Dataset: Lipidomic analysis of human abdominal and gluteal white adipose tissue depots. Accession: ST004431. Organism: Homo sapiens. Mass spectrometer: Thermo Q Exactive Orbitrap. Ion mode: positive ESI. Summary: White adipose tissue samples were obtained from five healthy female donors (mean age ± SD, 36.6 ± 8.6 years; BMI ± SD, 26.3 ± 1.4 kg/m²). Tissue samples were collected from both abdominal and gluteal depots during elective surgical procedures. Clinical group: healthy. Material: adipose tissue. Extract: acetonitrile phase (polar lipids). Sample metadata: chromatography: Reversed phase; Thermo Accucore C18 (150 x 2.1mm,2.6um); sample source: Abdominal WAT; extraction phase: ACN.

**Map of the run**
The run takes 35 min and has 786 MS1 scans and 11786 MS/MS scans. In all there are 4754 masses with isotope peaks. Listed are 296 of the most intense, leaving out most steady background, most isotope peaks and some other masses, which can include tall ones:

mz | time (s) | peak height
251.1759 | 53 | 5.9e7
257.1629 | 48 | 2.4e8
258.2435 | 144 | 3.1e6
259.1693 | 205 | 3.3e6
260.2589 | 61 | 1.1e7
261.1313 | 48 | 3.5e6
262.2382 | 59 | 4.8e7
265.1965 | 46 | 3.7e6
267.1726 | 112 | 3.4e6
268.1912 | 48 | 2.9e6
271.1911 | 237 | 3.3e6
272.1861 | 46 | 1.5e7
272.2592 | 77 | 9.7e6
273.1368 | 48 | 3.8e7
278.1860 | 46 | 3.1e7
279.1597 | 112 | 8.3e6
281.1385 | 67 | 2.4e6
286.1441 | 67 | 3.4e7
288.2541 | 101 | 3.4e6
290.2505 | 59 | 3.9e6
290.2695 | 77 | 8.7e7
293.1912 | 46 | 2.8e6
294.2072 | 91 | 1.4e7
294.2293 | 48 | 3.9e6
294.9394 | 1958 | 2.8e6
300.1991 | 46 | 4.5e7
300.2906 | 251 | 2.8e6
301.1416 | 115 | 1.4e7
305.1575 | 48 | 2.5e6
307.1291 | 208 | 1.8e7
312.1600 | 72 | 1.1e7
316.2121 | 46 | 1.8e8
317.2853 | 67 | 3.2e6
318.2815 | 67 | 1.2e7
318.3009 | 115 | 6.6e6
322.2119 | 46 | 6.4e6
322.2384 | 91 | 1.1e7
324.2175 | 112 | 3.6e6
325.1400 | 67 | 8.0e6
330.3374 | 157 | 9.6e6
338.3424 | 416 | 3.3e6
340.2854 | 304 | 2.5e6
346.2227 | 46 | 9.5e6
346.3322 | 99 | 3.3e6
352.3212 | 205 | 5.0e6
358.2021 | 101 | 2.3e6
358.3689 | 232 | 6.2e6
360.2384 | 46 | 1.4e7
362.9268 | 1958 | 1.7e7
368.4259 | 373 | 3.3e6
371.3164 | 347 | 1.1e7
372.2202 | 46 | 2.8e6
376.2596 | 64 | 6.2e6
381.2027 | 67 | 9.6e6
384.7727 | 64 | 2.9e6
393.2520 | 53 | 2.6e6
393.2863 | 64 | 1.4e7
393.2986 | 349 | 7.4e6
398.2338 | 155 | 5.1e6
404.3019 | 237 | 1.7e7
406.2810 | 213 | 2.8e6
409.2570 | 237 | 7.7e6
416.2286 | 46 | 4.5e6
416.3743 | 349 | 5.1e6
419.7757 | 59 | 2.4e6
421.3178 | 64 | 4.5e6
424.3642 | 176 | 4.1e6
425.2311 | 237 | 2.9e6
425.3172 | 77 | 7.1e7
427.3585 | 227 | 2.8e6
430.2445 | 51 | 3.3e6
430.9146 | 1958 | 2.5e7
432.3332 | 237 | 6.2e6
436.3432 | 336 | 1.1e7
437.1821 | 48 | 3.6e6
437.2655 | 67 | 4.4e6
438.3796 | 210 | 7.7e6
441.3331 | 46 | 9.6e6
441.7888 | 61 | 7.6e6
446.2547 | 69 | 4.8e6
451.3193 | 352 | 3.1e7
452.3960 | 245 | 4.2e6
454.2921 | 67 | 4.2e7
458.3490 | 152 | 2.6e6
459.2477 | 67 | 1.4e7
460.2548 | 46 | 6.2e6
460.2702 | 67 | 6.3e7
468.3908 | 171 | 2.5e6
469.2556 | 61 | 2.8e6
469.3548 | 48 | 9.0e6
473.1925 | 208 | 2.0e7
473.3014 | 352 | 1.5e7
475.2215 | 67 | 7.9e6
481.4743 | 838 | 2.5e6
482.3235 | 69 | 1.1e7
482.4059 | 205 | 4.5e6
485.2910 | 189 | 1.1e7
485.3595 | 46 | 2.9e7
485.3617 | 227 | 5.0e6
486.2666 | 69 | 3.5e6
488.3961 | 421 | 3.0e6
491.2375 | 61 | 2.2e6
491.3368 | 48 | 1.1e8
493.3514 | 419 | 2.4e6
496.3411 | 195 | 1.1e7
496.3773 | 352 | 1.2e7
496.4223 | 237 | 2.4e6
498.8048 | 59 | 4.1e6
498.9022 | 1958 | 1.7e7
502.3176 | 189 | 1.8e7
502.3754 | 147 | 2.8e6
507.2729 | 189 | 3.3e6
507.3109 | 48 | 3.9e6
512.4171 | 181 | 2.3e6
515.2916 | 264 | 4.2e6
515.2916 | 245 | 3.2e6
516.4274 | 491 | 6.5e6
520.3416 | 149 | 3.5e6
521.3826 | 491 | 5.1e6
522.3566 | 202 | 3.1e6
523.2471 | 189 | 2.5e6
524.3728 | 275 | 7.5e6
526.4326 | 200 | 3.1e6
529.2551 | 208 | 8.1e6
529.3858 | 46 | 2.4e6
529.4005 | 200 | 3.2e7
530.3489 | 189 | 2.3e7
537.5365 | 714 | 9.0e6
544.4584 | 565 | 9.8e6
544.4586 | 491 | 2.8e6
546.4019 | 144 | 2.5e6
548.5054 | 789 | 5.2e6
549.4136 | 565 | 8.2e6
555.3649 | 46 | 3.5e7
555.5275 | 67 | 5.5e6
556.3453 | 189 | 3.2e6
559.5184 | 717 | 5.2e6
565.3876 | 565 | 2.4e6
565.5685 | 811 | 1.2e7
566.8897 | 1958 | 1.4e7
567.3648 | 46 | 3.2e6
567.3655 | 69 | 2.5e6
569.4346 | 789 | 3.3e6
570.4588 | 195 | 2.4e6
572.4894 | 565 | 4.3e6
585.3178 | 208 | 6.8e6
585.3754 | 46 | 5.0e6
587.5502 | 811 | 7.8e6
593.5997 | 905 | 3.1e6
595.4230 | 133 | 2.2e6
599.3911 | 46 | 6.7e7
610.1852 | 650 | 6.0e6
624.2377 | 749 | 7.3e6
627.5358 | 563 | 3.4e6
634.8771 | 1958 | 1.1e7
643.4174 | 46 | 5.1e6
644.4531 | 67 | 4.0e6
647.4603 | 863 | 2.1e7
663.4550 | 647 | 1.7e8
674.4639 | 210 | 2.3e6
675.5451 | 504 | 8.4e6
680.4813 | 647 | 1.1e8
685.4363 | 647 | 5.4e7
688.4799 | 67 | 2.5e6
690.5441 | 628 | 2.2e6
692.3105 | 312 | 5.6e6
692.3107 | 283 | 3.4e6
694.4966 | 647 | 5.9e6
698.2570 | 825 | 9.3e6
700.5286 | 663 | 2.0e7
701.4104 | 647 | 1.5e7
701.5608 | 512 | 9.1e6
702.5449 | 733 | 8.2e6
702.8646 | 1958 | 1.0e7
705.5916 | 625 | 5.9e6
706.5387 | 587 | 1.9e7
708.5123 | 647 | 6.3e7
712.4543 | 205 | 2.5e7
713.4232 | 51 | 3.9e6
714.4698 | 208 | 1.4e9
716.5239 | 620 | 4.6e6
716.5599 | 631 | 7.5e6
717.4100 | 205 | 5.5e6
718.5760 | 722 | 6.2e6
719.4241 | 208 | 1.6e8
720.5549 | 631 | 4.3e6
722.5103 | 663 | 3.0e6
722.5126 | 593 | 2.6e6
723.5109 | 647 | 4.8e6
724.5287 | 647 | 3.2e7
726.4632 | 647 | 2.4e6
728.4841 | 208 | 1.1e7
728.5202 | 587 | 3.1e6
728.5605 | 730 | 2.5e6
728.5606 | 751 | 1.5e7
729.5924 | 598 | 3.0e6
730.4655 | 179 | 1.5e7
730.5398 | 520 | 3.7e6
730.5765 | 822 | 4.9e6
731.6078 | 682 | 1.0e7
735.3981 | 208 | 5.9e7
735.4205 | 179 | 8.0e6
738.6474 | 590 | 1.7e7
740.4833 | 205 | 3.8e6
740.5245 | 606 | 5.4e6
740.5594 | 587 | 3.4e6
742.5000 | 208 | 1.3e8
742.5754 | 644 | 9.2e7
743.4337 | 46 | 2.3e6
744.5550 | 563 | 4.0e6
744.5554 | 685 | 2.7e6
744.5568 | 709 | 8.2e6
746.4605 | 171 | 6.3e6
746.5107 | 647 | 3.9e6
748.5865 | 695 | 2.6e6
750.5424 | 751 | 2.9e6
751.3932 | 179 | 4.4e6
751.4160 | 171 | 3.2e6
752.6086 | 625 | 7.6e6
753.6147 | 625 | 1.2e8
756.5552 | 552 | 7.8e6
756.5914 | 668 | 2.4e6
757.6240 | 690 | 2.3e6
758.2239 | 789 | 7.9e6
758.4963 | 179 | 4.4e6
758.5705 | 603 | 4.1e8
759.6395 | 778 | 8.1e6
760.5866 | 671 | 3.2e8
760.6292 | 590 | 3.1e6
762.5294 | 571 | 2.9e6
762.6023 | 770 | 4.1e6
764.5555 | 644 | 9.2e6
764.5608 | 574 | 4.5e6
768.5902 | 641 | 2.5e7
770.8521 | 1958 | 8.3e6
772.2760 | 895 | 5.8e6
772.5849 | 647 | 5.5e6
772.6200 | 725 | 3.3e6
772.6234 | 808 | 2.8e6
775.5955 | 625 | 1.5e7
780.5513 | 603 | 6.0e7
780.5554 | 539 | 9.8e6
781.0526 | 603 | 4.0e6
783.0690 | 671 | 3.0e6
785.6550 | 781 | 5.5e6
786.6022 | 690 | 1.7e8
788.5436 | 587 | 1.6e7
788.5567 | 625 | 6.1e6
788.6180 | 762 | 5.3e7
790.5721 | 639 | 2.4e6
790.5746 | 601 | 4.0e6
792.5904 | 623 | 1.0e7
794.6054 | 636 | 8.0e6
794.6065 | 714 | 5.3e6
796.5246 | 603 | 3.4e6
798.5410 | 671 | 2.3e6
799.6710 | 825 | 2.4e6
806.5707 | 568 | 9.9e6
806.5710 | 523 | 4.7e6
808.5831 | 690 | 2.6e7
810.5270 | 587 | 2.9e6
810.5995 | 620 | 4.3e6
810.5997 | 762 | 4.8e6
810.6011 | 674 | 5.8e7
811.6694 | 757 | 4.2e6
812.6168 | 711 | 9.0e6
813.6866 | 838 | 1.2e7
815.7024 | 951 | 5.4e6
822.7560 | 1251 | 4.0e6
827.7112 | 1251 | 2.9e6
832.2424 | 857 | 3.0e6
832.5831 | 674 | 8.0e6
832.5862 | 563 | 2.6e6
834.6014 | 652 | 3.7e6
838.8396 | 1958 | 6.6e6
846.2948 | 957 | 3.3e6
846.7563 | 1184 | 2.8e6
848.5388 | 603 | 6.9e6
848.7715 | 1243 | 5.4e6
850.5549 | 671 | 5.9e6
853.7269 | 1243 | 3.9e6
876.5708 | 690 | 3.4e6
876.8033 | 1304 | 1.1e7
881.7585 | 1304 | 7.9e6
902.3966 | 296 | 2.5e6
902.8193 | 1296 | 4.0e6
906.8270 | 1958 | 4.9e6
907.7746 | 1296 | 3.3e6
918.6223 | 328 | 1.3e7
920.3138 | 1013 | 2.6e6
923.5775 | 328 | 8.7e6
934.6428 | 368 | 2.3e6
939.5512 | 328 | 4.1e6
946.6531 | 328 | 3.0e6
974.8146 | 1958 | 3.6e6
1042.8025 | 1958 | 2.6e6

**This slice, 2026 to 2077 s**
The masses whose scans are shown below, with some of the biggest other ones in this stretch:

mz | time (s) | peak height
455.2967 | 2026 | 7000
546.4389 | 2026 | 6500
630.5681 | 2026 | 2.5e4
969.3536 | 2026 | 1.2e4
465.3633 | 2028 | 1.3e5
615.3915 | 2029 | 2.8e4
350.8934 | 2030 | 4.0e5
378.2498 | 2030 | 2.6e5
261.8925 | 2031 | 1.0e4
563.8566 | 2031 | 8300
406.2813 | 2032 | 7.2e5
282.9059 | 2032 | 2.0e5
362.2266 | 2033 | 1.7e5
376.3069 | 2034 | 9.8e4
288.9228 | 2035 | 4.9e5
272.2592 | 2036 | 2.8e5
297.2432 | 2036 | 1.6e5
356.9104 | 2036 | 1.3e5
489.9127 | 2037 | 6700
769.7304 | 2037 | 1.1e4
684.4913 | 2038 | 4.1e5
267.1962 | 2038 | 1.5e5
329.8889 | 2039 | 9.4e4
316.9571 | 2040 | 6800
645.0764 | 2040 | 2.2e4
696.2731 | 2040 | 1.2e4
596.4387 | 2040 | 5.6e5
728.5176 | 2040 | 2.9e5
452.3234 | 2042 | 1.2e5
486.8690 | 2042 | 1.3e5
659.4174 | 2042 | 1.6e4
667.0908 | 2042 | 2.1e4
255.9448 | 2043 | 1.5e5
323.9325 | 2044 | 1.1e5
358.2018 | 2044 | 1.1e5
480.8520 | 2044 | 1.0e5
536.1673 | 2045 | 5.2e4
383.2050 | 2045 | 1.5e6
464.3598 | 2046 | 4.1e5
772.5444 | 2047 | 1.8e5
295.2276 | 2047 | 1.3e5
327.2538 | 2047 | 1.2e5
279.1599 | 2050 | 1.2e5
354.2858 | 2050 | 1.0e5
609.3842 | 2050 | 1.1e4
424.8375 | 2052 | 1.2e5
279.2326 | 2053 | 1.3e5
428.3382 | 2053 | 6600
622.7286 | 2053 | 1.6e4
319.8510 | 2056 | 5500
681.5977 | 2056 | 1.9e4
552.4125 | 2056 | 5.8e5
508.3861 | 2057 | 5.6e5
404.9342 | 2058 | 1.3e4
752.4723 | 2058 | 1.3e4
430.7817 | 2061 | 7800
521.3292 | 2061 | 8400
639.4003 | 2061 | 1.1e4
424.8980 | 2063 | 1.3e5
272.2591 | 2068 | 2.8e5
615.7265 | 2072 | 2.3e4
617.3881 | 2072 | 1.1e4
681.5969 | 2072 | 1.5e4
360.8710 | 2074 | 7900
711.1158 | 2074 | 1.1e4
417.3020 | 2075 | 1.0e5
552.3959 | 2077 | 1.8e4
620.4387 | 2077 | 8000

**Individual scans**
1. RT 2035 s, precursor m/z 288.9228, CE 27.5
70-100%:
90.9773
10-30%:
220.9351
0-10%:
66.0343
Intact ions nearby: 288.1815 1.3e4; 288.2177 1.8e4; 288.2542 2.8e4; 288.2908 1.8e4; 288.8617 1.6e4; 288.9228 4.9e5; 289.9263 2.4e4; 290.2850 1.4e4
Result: Likely inorganic or metal-containing ion. This scan alone may not settle the call.

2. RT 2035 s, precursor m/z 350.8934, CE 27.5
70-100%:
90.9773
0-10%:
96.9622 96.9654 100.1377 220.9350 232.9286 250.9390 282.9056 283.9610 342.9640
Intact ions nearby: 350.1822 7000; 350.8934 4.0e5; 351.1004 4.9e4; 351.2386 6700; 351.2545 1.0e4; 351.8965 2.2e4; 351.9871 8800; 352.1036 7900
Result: Likely inorganic or metal-containing ion.

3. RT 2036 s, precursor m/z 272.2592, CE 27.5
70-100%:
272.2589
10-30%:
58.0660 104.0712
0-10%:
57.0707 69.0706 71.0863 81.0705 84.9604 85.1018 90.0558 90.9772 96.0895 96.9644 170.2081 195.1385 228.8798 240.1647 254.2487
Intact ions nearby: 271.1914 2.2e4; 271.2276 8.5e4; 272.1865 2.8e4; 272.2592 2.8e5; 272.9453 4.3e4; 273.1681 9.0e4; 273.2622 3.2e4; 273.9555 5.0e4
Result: Mass differences fit H2O to 254.2487. Assigned ions: 254.2487 C16H32NO+, 104.0712 C4H10NO2+, 71.0863 C5H11+, 58.0660 C3H8N+. [M+H]+ of C16H33NO2; probably 2-(Dodecyldimethylammonio)acetate, CCCCCCCCCCCC[N+](C)(C)CC(=O)[O-] or a near isomer.

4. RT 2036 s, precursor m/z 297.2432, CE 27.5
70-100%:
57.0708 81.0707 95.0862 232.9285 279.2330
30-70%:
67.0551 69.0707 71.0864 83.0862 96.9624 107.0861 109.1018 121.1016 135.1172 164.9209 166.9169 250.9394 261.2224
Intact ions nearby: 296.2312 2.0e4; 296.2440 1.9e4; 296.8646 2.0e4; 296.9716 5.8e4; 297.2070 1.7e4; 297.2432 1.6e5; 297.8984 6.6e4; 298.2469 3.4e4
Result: Mass differences fit H2O to 279.2330, 2 H2O to 261.2224. Assigned ions: 279.2330 C18H31O2+, 81.0707 C6H9+. C18H33O3+; most likely C18H32O3 as [M+H]+. No structure assigned.

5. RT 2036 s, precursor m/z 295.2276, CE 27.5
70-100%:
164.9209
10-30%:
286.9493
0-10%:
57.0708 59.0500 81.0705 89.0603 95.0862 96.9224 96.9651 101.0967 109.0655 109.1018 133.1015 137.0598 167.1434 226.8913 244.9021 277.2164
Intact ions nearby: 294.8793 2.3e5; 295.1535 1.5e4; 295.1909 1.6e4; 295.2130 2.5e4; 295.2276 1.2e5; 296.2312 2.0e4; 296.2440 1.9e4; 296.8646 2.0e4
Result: Best ion formula, uncertain: C18H31O3+. This scan alone may not settle the call. Much of the strong signal is not assigned to this ion. The spectrum may be mixed.

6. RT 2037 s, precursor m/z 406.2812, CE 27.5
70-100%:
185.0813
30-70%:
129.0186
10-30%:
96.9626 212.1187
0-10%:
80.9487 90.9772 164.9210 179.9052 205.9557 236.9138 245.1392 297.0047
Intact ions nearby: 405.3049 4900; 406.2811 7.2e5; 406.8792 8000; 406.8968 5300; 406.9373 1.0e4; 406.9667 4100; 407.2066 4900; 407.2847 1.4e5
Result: C20H40NO7+; most likely C20H36O7 as [M+NH4]+. No structure assigned. This scan alone may not settle the call.
Candidates for C20H36O7 [M+NH4]+, with the chance of each:
CCCCCCOC(=O)C(O)(CC(=O)OCCCC)CC(=O)OCCCC, p=0.16
CCCCCCOC(=O)CC(O)(CC(=O)OCCCC)C(=O)OCCCC (in silico), p=0.09
other, p=0.75

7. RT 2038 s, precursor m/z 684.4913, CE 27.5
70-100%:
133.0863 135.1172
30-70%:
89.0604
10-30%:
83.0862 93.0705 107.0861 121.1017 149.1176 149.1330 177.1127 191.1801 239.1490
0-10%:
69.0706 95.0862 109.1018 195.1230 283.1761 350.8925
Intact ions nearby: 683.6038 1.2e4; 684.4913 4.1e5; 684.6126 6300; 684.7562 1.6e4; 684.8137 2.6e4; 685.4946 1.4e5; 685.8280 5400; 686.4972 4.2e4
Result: Fragments: 135.1172 C10H15+, 133.0863 C6H13O3+, 89.0604 C4H9O2+. Best ion formula, uncertain: C34H70NO12+.
Candidates for C34H66O12 [M+NH4]+, with the chance of each:
CC(C)CC(C)(C#CC(C)(CC(C)C)OCCOCCOCCOCCOCCO)OCCOCCOCCOCCOCCO, p=0.21
other, p=0.79

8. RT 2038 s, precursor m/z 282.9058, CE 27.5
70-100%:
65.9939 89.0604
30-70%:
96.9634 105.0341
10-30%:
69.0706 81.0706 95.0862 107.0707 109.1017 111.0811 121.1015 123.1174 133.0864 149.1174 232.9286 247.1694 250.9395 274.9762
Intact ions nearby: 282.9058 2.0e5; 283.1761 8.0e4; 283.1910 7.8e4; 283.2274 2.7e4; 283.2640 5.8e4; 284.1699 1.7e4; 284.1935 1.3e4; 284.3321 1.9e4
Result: Fragments with one fitting formula: 81.0706 C6H9+. No confident formula. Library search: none. The spectrum may be mixed.

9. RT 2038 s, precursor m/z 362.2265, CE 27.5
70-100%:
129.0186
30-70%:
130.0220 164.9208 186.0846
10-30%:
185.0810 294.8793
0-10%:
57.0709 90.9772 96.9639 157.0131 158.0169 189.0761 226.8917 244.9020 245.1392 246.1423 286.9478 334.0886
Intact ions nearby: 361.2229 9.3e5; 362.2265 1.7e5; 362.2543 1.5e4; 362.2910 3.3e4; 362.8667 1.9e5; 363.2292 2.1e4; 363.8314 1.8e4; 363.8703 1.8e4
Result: Ion formula C18H33O7+; adduct and structure open. The selected precursor is its M+1 isotope peak.

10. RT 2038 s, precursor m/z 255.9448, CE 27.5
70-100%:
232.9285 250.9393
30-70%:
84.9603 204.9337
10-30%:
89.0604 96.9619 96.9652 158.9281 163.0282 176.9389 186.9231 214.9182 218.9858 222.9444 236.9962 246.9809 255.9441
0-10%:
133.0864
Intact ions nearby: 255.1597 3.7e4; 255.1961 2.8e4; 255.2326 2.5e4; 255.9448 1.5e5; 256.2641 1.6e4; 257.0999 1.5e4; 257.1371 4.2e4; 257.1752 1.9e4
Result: Likely inorganic or metal-containing ion.

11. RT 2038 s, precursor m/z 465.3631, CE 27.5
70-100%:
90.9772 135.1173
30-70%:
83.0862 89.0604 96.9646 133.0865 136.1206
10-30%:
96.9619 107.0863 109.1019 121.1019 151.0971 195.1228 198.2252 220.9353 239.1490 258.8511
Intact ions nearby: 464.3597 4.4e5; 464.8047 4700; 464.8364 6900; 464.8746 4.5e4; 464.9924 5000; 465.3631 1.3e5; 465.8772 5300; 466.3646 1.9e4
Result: Fragments with one fitting formula: 135.1173 C10H15+, 133.0865 C6H13O3+, 107.0863 C8H11+, 89.0604 C4H9O2+, 83.0862 C6H11+. No confident formula. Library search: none.

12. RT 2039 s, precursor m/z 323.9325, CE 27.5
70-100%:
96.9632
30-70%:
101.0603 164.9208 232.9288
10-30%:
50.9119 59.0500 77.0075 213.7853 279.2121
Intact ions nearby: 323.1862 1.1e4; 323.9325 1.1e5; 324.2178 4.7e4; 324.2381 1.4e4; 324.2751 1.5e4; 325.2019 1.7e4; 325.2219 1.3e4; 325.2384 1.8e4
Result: Likely inorganic or metal-containing ion.

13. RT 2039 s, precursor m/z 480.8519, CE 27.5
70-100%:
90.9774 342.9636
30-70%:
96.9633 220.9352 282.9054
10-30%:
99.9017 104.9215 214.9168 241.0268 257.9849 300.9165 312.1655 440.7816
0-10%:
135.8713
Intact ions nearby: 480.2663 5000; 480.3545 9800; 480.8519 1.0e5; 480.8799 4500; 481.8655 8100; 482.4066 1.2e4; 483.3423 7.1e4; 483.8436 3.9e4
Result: Likely inorganic or metal-containing ion.

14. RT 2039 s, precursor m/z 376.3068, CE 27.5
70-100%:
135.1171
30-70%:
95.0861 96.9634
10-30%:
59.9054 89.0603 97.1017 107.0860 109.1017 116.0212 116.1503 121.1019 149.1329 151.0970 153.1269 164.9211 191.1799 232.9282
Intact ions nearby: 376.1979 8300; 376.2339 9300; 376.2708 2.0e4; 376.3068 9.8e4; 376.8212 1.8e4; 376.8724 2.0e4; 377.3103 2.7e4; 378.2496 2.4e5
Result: Fragment formulas: 135.1171 C10H15+, 95.0861 C7H11+. Best ion formula, uncertain: C20H42NO5+.

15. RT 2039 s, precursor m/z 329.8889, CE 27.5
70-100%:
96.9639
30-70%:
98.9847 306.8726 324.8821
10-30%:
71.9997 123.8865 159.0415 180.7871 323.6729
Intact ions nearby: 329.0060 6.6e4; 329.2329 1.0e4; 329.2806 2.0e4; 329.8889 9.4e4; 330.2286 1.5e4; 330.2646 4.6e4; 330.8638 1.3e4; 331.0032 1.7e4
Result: Likely inorganic or metal-containing ion.

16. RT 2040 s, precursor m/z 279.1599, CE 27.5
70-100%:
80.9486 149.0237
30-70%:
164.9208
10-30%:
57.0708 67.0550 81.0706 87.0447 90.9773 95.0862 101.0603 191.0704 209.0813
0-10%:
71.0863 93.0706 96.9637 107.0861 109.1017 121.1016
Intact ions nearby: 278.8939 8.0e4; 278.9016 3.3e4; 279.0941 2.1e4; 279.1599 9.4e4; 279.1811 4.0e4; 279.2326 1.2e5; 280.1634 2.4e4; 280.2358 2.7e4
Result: Fragments: 209.0813 C11H13O4+, 149.0237 C8H5O3+, 101.0603 C5H9O2+. Best ion formula, uncertain: C16H23O4+. Likely class: Benzene and substituted derivatives. The spectrum may be mixed.
Candidates for C16H22O4 [M+H]+, with the chance of each:
Octyl hydrogen phthalate, CCCCCCCCOC(=O)c1ccccc1C(=O)O, p=0.07
2-Methyl butyl propyl phthalate, CCCOC(=O)c1ccccc1C(=O)OCC(C)CC, p=0.05
Diisobutyl phthalate, CC(C)COC(=O)c1ccccc1C(=O)OCC(C)C, p=0.05
Dibutyl phthalate, CCCCOC(=O)c1ccccc1C(=O)OCCCC, p=0.04
other, p=0.79

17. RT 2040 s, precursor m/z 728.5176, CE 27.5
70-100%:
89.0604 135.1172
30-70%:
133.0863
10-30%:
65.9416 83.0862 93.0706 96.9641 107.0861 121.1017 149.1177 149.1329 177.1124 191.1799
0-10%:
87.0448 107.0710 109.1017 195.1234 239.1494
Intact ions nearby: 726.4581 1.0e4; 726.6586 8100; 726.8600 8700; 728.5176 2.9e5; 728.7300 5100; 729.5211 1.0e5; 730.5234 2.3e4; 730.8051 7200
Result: Best ion formula, uncertain: C36H74NO13+. The call may need more than this one scan.
Candidates for C36H70O13 [M+NH4]+, with the chance of each:
CCCCCCCCCC(=O)OCCOCCOCCOCCOCCOCCOCCOCCOCCOCCOC(=O)CCCCC, p=0.12
CCCCC(CC)C(=O)OCCOCCOCCOCCOCCOCCOCCOCCOCCOCCOC(=O)C(CC)CCCC, p=0.08
CCCCCCCC(=O)OCCOCCOCCOCCOCCOCCOCCOCCOCCOCCOC(=O)C(CC)CCCC, p=0.04
other, p=0.76

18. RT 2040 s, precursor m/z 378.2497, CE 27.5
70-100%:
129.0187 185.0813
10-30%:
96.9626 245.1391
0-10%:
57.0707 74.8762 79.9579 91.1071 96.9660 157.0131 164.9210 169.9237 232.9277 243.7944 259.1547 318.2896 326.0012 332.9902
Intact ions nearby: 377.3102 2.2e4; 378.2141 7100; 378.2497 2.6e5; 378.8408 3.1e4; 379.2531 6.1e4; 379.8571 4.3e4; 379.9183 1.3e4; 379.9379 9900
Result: Fragments: 259.1547 C13H23O5+, 245.1391 C12H21O5+, 185.0813 C9H13O4+, 129.0187 C5H5O4+. Likely Tributyl citrate, CCCCOC(=O)CC(O)(CC(=O)OCCCC)C(=O)OCCCC (C18H32O7, [M+NH4]+). Likely class: Carboxylic acids and derivatives.
Candidates for C18H32O7 [M+NH4]+, with the chance of each:
Tributyl citrate, CCCCOC(=O)CC(O)(CC(=O)OCCCC)C(=O)OCCCC, p=0.72
tris(2-methylpropyl) 2-hydroxypropane-1,2,3-tricarboxylate, CC(C)COC(=O)CC(O)(CC(=O)OCC(C)C)C(=O)OCC(C)C, p=0.05
dibutyl 2-(1-butylperoxyethenyl)-2-hydroxybutanedioate, C=C(OOCCCC)C(O)(CC(=O)OCCCC)C(=O)OCCCC, p=0.03
other, p=0.20

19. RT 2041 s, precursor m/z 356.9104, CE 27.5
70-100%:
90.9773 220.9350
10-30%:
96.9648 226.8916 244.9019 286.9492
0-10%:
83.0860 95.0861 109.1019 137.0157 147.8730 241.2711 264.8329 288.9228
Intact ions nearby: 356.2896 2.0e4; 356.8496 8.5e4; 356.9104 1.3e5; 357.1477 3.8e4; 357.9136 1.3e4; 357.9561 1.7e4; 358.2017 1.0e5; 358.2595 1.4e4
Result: Likely inorganic or metal-containing ion. This scan alone may not settle the call. The spectrum may be mixed.

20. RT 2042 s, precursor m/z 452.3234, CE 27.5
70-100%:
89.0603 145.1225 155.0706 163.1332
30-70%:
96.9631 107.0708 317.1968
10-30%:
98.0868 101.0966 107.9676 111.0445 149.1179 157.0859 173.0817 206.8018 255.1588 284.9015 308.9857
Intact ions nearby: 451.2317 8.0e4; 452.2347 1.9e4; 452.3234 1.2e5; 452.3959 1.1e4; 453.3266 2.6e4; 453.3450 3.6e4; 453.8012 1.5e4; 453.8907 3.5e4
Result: Fragment formulas: 163.1332 C8H19O3+, 155.0706 C8H11O3+, 149.1179 C7H17O3+, 145.1225 C8H17O2+, 107.0708 C4H11O3+, 89.0603 C4H9O2+. Likely Bis[2-(2-butoxyethoxy)ethyl] hexandioate, CCCCOCCOCCOC(=O)CCCCC(=O)OCCOCCOCCCC (C22H42O8, [M+NH4]+).
Candidates for C22H42O8 [M+NH4]+, with the chance of each:
Bis[2-(2-butoxyethoxy)ethyl] hexandioate, CCCCOCCOCCOC(=O)CCCCC(=O)OCCOCCOCCCC, p=0.76
other, p=0.24

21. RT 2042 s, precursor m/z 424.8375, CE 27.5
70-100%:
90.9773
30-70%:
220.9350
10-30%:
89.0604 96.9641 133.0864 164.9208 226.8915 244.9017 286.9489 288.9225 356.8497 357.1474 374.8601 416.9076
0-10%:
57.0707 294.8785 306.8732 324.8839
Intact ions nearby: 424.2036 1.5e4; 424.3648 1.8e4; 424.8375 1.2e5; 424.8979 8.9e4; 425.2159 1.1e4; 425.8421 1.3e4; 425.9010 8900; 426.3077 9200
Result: Likely inorganic or metal-containing ion. The spectrum may be mixed.

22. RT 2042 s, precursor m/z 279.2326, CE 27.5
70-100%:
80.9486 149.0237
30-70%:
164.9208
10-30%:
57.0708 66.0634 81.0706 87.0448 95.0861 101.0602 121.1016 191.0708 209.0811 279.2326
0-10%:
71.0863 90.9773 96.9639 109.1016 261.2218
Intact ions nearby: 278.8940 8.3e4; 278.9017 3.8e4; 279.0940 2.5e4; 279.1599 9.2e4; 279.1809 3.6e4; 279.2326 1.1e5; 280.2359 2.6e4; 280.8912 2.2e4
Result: Ion formula C18H31O2+; adduct and structure open. This scan alone may not settle the call. Much of the strong signal is not assigned to this ion. The spectrum may be mixed.

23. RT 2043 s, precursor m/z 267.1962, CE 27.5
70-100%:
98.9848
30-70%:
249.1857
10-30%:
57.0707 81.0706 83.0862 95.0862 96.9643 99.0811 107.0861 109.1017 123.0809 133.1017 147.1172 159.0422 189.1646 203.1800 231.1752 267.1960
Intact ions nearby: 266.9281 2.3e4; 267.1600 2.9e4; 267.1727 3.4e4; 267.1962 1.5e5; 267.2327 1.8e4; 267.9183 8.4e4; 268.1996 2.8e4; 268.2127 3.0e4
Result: Mass differences fit H2O to 249.1857, 2 H2O to 231.1752, CH2O2 + H2O to 203.1800. Fragment formulas: 249.1857 C16H25O2+, 109.1017 C8H13+, 95.0862 C7H11+. Ion formula C16H27O3+; adduct and structure open.

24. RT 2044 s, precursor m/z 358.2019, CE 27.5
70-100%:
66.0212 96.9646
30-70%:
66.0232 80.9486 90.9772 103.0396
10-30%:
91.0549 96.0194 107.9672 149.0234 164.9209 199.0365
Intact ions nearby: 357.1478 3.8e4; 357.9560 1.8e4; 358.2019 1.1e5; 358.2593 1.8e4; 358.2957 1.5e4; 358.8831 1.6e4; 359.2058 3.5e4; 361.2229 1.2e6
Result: Best ion formula, uncertain: C21H28NO4+. This scan alone may not settle the call. Much of the strong signal is not assigned to this ion. The spectrum may be mixed.

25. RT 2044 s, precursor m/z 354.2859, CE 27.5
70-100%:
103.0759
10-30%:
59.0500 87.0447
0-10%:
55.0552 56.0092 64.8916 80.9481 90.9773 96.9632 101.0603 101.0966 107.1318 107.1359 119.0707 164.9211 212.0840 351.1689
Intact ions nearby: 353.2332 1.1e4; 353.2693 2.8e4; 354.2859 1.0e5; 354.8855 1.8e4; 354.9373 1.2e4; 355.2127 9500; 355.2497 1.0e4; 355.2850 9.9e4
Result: C17H40NO6+; most likely C17H36O6 as [M+NH4]+. No structure assigned. Likely class: Organooxygen compounds. This scan alone may not settle the call.
Candidates for C17H36O6 [M+NH4]+, with the chance of each:
CCCCOCCOCCOCOCCOCCOCCCC, p=0.38
other, p=0.62

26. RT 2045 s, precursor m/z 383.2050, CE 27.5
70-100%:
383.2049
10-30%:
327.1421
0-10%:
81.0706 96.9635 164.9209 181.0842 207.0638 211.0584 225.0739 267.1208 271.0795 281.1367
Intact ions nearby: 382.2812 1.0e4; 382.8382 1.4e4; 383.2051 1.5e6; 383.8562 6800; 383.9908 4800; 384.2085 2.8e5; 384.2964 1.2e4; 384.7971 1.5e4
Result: Mass differences fit C4H8 to 327.1421. Assigned product ions: 327.1421 C14H24NaO7+, 281.1367 C13H22NaO5+, 267.1208 C12H20NaO5+. Likely Tributyl citrate, CCCCOC(=O)CC(O)(CC(=O)OCCCC)C(=O)OCCCC (C18H32O7, [M+Na]+). Likely class: Carboxylic acids and derivatives.
Candidates for C18H32O7 [M+Na]+, with the chance of each:
Tributyl citrate, CCCCOC(=O)CC(O)(CC(=O)OCCCC)C(=O)OCCCC, p=0.88
tris(2-methylpropyl) 2-hydroxypropane-1,2,3-tricarboxylate, CC(C)COC(=O)CC(O)(CC(=O)OCC(C)C)C(=O)OCC(C)C, p=0.06
other, p=0.06

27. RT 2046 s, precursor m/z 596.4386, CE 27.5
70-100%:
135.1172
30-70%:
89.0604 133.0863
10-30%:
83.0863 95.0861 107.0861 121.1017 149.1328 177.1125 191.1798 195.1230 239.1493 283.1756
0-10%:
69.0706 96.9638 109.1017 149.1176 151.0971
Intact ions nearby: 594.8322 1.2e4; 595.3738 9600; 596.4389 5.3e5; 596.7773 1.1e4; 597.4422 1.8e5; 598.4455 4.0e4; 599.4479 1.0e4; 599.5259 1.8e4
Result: Best ion formula, uncertain: C30H62NO10+.

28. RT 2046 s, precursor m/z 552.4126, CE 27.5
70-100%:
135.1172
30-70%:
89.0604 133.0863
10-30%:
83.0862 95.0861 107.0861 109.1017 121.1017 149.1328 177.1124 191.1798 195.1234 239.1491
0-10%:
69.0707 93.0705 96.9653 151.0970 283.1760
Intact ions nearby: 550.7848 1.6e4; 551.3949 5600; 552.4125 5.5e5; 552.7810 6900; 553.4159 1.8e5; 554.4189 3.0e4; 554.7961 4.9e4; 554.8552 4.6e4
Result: Best ion formula, uncertain: C28H58NO9+.

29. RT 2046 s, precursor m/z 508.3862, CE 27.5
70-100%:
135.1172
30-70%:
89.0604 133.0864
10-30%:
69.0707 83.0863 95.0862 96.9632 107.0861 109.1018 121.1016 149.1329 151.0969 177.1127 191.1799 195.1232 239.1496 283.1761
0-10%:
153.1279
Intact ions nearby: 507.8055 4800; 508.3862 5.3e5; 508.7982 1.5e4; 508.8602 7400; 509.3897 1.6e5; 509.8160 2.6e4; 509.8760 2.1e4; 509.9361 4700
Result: Fragments: 195.1232 C8H19O5+, 191.1799 C14H23+, 135.1172 C10H15+, 133.0864 C6H13O3+, 121.1016 C9H13+, 89.0604 C4H9O2+. C26H54NO8+; most likely C26H50O8 as [M+NH4]+. No structure assigned.

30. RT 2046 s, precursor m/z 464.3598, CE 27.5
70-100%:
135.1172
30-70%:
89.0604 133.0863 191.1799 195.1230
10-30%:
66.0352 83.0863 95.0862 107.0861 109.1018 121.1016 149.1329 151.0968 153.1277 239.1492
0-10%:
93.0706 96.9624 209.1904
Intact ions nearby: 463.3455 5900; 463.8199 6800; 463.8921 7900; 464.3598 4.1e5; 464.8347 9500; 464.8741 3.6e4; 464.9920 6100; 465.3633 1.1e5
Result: Tentative formulas, best first: C24H50NO7+, score 0.64. If right, neutral C24H46O7, [M+NH4]+. If C24H50NO7+: fragment formulas: 195.1230 C8H19O5+, 135.1172 C10H15+. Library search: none.

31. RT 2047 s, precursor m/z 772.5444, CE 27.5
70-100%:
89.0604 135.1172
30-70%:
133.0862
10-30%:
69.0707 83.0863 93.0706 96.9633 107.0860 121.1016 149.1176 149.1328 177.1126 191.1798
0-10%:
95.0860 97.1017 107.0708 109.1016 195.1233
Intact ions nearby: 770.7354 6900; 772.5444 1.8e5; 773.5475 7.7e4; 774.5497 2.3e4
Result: Best ion formula, uncertain: C38H78NO14+. The call may need more than this one scan.

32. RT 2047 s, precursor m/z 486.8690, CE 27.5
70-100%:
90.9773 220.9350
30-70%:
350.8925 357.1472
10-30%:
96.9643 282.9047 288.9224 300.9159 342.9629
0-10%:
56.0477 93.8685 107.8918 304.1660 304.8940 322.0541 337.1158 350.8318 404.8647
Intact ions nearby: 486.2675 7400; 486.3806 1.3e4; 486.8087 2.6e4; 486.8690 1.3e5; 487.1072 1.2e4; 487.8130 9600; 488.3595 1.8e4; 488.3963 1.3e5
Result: Likely inorganic or metal-containing ion.

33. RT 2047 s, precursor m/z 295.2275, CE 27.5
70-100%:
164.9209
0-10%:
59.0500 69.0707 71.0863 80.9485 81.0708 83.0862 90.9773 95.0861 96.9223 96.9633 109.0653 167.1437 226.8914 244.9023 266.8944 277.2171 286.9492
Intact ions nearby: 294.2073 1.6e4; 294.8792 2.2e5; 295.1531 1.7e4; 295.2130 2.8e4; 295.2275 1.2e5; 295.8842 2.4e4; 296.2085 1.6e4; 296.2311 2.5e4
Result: Best ion formula, uncertain: C18H31O3+. This scan alone may not settle the call. Much of the strong signal is not assigned to this ion. The spectrum may be mixed.

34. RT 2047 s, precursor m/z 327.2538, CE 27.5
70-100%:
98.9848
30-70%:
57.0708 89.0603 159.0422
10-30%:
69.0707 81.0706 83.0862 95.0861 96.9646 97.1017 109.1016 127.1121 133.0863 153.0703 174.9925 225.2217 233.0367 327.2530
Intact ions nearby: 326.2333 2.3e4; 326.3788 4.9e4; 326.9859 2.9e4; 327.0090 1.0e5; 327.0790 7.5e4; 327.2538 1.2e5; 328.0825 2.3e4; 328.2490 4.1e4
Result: C19H35O4+; most likely C19H34O4 as [M+H]+. No structure assigned. This scan alone may not settle the call. The spectrum may be mixed.

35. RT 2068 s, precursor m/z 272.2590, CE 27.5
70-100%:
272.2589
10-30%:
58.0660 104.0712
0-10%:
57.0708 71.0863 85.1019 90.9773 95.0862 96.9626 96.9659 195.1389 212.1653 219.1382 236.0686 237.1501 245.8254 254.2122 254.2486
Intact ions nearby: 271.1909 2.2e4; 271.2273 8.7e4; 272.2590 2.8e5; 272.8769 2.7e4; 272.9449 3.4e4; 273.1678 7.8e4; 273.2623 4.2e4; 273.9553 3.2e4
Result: Mass differences fit H2O to 254.2486. Assigned ions: 104.0712 C4H10NO2+, 58.0660 C3H8N+, 57.0708 C4H9+. Tentatively 2-(Dodecyldimethylammonio)acetate, CCCCCCCCCCCC[N+](C)(C)CC(=O)[O-] or a related isomer (C16H33NO2, [M+H]+). Likely class: Carboxylic acids and derivatives.

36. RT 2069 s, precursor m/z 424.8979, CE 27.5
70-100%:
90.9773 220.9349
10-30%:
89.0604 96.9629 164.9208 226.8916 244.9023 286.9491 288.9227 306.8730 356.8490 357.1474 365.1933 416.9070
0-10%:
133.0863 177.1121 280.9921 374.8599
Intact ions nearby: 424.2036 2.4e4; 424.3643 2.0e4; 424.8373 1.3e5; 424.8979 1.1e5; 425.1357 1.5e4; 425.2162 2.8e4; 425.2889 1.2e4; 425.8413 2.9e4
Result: Likely inorganic or metal-containing ion. This scan alone may not settle the call. The spectrum may be mixed.

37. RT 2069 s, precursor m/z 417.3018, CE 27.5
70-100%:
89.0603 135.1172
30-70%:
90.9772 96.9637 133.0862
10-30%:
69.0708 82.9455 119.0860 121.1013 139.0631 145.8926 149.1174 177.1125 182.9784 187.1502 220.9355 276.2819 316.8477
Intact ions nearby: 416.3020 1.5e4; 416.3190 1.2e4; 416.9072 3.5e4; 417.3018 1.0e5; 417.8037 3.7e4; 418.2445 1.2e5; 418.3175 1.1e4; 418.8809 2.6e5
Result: Mass differences fit C2H8NO4P to 276.2819. Fragments with one fitting formula: 149.1174 C7H17O3+, 135.1172 C10H15+, 133.0862 C6H13O3+, 119.0860 C9H11+, 89.0603 C4H9O2+. No confident formula. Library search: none.

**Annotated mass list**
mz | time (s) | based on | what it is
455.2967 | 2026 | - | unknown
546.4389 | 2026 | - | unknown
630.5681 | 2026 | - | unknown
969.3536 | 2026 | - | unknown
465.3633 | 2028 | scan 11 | unknown
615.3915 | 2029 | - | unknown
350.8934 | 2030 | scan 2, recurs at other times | probably an inorganic or metal-containing ion (perhaps background, or a peak's tail)
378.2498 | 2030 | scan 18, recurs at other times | likely Tributyl citrate, C18H32O7 [M+NH4]+, usually a lab contaminant (perhaps background, or a peak's tail)
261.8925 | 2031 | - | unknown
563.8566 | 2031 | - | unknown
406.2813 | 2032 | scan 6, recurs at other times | probably C20H36O7 [M+NH4]+ (perhaps background, or a peak's tail)
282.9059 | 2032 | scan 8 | unknown
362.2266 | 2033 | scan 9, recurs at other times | perhaps an isotope peak of C18H33O7+ (perhaps background, or a peak's tail)
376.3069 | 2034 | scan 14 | tentatively C20H42NO5+
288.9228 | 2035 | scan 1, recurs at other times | probably an inorganic or metal-containing ion (perhaps background, or a peak's tail)
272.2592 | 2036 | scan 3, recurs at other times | likely 2-(Dodecyldimethylammonio)acetate or an isomer, C16H33NO2 [M+H]+, usually a lab contaminant (perhaps background, or a peak's tail)
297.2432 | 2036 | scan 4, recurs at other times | probably C18H32O3 [M+H]+ (perhaps background, or a peak's tail)
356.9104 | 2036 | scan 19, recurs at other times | probably an inorganic or metal-containing ion (perhaps background, or a peak's tail)
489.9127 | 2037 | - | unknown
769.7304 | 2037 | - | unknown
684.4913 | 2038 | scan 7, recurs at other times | tentatively C34H70NO12+ (perhaps background, or a peak's tail)
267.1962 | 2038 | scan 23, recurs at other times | C16H27O3+ (perhaps background, or a peak's tail)
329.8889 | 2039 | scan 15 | probably an inorganic or metal-containing ion
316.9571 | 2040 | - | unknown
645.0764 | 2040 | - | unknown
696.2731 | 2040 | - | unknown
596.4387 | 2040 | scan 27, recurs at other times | tentatively C30H62NO10+ (perhaps background, or a peak's tail)
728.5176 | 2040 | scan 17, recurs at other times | tentatively C36H74NO13+ (perhaps background, or a peak's tail)
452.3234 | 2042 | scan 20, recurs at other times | likely Bis[2-(2-butoxyethoxy)ethyl] hexandioate, C22H42O8 [M+NH4]+, usually a lab contaminant (perhaps background, or a peak's tail)
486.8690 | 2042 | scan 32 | probably an inorganic or metal-containing ion
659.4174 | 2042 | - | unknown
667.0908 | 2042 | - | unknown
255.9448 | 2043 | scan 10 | probably an inorganic or metal-containing ion
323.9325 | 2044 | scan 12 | probably an inorganic or metal-containing ion
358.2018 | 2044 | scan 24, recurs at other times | tentatively C21H28NO4+ (the spectrum may be mixed) (perhaps background, or a peak's tail)
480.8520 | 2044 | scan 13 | probably an inorganic or metal-containing ion
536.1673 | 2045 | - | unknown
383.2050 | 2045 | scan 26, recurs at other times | likely Tributyl citrate, C18H32O7 [M+Na]+, usually a lab contaminant (perhaps background, or a peak's tail)
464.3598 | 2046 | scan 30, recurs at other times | unknown (perhaps background, or a peak's tail)
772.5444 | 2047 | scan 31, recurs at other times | tentatively C38H78NO14+ (perhaps background, or a peak's tail)
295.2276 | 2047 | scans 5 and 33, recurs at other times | tentatively C18H31O3+ (the spectrum may be mixed) (perhaps background, or a peak's tail)
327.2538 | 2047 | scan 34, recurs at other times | probably C19H34O4 [M+H]+ (the spectrum may be mixed) (perhaps background, or a peak's tail)
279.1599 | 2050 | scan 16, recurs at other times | tentatively C16H23O4+ (the spectrum may be mixed) (perhaps background, or a peak's tail)
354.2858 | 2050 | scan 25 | probably C17H36O6 [M+NH4]+
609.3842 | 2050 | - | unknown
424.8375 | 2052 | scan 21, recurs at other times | probably an inorganic or metal-containing ion (perhaps background, or a peak's tail)
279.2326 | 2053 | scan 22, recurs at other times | probably C18H31O2+ (the spectrum may be mixed) (perhaps background, or a peak's tail)
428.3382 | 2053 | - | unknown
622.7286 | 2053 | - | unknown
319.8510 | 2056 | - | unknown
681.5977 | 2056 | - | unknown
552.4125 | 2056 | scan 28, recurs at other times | tentatively C28H58NO9+ (perhaps background, or a peak's tail)
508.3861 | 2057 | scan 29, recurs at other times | probably C26H50O8 [M+NH4]+ (perhaps background, or a peak's tail)
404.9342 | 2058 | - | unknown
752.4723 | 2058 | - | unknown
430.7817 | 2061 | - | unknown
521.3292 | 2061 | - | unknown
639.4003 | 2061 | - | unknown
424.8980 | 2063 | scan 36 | probably an inorganic or metal-containing ion
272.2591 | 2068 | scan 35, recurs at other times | tentatively 2-(Dodecyldimethylammonio)acetate or an isomer, C16H33NO2 [M+H]+, usually a lab contaminant (perhaps background, or a peak's tail)
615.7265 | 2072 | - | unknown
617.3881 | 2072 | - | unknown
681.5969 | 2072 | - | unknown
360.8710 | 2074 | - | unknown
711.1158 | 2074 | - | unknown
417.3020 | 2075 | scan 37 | unknown
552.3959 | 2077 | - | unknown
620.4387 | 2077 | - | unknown